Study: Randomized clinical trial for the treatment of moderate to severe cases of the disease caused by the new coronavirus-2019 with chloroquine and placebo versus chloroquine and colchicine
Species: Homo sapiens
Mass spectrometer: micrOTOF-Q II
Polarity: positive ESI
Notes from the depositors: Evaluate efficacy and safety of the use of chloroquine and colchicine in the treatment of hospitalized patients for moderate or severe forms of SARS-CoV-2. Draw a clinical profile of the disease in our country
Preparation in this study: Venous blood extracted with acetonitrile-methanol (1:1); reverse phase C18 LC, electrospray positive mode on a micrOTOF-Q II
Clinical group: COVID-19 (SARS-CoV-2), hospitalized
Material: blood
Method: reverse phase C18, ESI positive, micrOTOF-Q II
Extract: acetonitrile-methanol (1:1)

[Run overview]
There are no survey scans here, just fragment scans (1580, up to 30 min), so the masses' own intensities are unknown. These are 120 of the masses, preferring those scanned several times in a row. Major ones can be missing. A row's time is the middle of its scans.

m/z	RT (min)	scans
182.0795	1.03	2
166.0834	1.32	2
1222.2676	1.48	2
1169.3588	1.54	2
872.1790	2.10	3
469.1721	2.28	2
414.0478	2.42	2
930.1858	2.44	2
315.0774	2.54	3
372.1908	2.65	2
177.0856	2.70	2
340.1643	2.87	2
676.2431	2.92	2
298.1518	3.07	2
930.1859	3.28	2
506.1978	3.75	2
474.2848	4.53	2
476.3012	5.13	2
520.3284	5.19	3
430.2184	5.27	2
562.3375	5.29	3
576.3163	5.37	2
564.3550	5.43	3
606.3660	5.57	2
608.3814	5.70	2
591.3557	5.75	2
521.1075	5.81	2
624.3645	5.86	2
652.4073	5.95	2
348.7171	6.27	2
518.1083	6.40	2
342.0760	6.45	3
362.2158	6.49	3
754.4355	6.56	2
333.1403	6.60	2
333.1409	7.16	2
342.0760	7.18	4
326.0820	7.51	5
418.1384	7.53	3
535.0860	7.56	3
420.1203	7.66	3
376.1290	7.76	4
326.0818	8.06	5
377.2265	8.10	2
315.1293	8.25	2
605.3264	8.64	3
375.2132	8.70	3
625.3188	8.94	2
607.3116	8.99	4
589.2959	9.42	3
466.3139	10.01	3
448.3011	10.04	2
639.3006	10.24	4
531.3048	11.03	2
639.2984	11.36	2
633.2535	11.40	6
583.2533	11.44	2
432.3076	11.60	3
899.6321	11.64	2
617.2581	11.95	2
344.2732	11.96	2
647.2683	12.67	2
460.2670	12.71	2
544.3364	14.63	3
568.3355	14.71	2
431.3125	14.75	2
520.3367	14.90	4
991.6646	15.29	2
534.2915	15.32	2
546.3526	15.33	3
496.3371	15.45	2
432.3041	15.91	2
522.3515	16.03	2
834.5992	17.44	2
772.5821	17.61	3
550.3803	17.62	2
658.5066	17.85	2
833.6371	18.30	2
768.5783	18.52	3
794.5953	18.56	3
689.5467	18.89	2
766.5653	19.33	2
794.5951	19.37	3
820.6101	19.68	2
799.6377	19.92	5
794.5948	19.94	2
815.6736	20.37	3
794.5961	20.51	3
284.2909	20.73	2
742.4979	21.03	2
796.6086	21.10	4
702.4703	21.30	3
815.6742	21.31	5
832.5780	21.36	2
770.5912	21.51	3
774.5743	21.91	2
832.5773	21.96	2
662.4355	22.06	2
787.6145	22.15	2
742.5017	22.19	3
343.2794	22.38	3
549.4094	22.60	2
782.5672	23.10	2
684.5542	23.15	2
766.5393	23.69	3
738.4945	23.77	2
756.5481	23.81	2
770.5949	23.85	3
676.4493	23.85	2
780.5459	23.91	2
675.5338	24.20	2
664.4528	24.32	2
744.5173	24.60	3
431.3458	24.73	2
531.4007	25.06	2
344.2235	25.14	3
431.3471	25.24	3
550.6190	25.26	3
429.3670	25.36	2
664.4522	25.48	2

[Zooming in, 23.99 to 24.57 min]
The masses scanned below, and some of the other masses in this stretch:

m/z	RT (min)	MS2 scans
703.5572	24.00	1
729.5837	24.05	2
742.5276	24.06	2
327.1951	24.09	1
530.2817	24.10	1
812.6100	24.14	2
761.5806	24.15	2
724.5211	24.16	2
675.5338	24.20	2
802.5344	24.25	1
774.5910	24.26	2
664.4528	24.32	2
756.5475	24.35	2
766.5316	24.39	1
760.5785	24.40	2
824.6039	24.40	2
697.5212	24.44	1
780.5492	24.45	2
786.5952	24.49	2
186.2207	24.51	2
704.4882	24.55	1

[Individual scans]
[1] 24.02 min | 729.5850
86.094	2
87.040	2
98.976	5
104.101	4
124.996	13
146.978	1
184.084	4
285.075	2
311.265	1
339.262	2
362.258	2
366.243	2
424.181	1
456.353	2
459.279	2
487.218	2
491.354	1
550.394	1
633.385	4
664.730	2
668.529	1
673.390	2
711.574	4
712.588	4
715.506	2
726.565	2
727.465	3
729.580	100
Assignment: Best ion formula, uncertain: C41H82N2O6P+. This scan alone may not settle the call.

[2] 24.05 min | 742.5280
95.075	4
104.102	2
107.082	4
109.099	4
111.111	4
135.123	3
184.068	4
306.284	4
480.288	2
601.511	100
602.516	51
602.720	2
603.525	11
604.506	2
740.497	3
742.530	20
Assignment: Likely formula C41H76NO8P ([M+H]+, ion C41H77NO8P+). (p = 0.95). Likely class: Glycerophospholipids.
Fragment ions: m/z 602.516 C38H68NO4+; m/z 742.530 precursor

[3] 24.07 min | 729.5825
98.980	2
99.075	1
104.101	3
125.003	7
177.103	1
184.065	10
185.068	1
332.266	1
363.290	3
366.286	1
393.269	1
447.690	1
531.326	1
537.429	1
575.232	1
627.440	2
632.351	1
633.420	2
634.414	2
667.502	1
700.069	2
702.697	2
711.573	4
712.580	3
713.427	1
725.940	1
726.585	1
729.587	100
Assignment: Tentatively the lipid SM 36:2;O2 (C41H81N2O6P, [M+H]+). This scan alone may not settle the call. (p = 0.59).
Fragment ions: m/z 711.573 C41H80N2O5P+; m/z 729.587 precursor

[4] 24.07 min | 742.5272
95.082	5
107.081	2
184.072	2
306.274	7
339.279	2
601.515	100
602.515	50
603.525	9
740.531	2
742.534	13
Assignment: Likely formula C41H76NO8P ([M+H]+, ion C41H77NO8P+). (p = 0.97). Likely class: Glycerophospholipids.
Fragment ions: m/z 601.515 C39H69O4+; m/z 602.515 C38H68NO4+

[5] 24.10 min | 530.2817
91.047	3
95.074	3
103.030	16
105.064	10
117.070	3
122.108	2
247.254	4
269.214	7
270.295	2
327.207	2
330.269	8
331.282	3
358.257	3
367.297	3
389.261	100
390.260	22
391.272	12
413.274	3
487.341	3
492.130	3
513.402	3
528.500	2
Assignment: Likely formula C26H44NO8P ([M+H]+, ion C26H45NO8P+). (p = 0.84). Likely class: Glycerophospholipids. This scan alone may not settle the call.
Fragment ions: m/z 390.260 C23H36NO4+
Possible structures for C26H44NO8P [M+H]+ (probability): CCCCCC=CCC=CCC=CCC=CCCCC(=O)OC(COC=O)COP(=O)(O)OCCN (in silico), p=0.08; CCCCCC=CCC=CCC=CCC=CCCCC(=O)OCC(COP(=O)(O)OCCN)OC=O (in silico), p=0.06; other, p=0.86

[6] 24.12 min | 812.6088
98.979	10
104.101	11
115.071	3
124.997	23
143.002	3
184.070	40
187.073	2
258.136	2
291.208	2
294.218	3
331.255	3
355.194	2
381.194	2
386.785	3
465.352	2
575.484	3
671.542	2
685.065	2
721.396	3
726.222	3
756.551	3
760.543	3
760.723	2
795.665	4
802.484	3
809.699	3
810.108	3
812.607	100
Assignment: Ion formula C46H87NO8P+; adduct and structure open.

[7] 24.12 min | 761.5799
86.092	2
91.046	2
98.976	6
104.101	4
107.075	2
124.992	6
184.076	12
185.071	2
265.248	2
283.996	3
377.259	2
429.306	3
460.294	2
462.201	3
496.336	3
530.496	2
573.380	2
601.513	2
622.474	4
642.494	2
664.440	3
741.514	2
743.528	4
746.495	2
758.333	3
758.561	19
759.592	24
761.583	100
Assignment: Best ion formula, uncertain: C41H82N2O8P+.

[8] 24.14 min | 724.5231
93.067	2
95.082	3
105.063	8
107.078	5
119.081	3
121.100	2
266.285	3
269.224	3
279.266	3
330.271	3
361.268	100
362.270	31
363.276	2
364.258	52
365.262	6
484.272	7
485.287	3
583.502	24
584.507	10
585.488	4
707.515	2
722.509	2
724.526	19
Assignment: Likely formula C41H74NO7P ([M+H]+, ion C41H75NO7P+). (p = 0.96). Likely class: Glycerophospholipids.
Fragment ions: m/z 364.258 C18H39NO4P+; m/z 724.526 precursor

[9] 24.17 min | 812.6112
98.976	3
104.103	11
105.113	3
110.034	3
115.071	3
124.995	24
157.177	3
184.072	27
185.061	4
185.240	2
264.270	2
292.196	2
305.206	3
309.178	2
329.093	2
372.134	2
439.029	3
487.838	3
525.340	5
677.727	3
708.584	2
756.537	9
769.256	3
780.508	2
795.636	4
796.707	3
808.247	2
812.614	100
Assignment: Level 3: PC 38:3 | C46H86NO8P | [M+H]+.
Fragment ions: m/z 184.072 C5H15NO4P+; m/z 264.270 C18H34N+; m/z 812.614 precursor

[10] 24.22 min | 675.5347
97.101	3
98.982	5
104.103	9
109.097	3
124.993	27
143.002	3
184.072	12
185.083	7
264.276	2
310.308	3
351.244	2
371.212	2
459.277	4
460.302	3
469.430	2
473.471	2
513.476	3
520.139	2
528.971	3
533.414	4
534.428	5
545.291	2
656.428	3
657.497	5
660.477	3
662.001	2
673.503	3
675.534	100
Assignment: Best ion formula, uncertain: C37H76N2O6P+. This scan alone may not settle the call.

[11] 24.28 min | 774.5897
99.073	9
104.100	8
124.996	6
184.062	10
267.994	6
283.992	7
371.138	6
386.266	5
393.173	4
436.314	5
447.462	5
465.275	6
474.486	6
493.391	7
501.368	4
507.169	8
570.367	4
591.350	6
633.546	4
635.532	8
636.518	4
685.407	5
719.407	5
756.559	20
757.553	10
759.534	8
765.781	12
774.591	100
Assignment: Best ion formula, uncertain: C43H83NO8P+. The selected precursor is its M+2 isotope peak.

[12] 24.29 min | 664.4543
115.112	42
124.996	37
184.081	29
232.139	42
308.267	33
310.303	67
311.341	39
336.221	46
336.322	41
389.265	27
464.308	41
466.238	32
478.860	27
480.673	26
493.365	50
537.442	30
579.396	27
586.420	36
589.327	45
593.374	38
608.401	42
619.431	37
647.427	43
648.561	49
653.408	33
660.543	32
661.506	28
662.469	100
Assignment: Neutral losses: NH3 to 647.427, CH3NO to 619.431.

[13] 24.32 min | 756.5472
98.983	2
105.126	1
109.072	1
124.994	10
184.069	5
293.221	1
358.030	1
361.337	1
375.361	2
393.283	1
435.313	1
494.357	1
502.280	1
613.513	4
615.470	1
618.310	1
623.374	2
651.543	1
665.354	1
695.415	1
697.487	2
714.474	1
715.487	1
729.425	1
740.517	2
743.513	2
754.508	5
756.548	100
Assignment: Best ion formula, uncertain: C42H79NO8P+. This scan alone may not settle the call.

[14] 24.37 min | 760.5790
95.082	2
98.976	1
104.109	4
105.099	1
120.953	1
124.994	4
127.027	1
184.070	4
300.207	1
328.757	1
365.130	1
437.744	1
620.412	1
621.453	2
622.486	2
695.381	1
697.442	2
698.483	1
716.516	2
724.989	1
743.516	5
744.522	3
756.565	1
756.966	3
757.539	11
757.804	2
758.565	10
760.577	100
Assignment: Best ion formula, uncertain: C42H83NO8P+.

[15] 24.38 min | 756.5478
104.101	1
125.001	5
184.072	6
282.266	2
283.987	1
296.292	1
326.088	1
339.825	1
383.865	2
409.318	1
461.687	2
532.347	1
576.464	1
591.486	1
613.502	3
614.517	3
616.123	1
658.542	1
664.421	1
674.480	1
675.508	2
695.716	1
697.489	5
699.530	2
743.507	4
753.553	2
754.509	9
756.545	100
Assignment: Level 3: PC 34:3 | C42H78NO8P | [M+H]+. Only the total of carbons and double bonds is known.
Fragment ions: m/z 125.001 C2H6O4P+; m/z 184.072 C5H15NO4P+; m/z 296.292 C19H38NO+; m/z 658.542 C41H72NO5+; m/z 674.480 C36H69NO8P+; m/z 675.508 C41H72O5P+; m/z 699.530 C40H76O7P+; m/z 756.545 precursor

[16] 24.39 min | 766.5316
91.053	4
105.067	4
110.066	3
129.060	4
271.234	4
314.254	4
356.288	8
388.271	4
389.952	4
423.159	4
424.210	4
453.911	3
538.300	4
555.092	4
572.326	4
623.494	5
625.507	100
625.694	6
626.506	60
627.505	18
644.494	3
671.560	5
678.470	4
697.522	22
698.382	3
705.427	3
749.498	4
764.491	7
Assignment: Tentatively the lipid PE 38:5 (C43H76NO8P, [M+H]+). (p = 0.64).
Fragment ions: m/z 627.505 C37H72O5P+; m/z 671.560 C43H75O5+; m/z 697.522 C40H74O7P+

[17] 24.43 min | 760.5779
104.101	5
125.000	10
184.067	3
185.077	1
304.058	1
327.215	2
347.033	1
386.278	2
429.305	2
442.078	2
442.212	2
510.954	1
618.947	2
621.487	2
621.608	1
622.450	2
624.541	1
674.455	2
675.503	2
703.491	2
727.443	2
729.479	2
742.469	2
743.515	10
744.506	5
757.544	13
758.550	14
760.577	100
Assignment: Best ion formula, uncertain: C42H83NO8P+.

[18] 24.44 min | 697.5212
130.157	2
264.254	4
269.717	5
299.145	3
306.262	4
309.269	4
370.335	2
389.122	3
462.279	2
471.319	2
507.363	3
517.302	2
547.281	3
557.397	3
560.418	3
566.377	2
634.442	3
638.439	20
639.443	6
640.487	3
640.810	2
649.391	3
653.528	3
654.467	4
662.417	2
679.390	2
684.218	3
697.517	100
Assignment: Neutral losses: CO2 to 653.528. Small ions: 130.157 C8H20N+.

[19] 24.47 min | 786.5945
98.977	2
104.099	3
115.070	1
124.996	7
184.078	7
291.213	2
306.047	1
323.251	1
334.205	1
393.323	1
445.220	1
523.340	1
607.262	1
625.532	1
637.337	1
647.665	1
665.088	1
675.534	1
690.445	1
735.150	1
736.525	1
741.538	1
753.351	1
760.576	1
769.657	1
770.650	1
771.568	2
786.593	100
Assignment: Best ion formula, uncertain: C44H85NO8P+.

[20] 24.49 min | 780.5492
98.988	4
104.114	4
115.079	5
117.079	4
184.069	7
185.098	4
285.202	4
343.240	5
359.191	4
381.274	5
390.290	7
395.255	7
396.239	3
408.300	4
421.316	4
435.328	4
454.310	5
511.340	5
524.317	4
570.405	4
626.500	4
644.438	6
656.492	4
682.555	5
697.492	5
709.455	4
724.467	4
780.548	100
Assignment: Best ion formula, uncertain: C44H79NO8P+. (p = 0.60).
Fragment ions: m/z 511.340 C25H52O8P+; m/z 697.492 C43H70O5P+; m/z 780.548 precursor

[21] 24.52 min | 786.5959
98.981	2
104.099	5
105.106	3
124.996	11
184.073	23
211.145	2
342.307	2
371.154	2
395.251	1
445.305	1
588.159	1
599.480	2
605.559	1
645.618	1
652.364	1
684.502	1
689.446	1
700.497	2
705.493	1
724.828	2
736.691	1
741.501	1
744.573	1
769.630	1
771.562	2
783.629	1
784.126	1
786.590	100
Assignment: Fragments are those of a phosphatidylcholine. Mass fits PC 36:2, C44H84NO8P, as [M+H]+.
Fragment ions: m/z 211.145 C9H24O3P+; m/z 445.305 C24H46O5P+; m/z 645.618 C43H81O3+; m/z 684.502 C42H71NO4P+; m/z 786.590 precursor

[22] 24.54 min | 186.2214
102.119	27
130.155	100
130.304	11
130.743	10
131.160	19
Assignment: Ion formula C12H28N+; adduct and structure open. Some main peaks are unassigned, so the spectrum may be mixed.

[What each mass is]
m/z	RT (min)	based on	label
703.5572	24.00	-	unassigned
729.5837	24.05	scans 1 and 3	tentatively SM 36:2;O2, C41H81N2O6P [M+H]+
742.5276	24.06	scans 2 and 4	probably C41H76NO8P [M+H]+
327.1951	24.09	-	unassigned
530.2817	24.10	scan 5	probably C26H44NO8P [M+H]+
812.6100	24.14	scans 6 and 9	PC 38:3, C46H86NO8P [M+H]+
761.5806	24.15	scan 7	tentatively C41H82N2O8P+
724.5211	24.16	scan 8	probably C41H74NO7P [M+H]+
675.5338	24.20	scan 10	tentatively C37H76N2O6P+
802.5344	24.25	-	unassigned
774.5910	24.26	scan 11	perhaps an isotope peak of C43H83NO8P+
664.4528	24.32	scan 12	unassigned
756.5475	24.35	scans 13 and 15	PC 34:3, C42H78NO8P [M+H]+
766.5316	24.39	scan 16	tentatively PE 38:5, C43H76NO8P [M+H]+
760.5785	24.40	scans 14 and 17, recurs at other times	tentatively C42H83NO8P+ (perhaps background, or a peak's tail)
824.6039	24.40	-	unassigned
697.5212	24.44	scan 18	unassigned
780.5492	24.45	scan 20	tentatively C44H79NO8P+
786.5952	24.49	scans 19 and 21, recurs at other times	PC 36:2, C44H84NO8P [M+H]+ (perhaps background, or a peak's tail)
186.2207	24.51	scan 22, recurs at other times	probably C12H28N+ (the spectrum may be mixed) (perhaps background, or a peak's tail)
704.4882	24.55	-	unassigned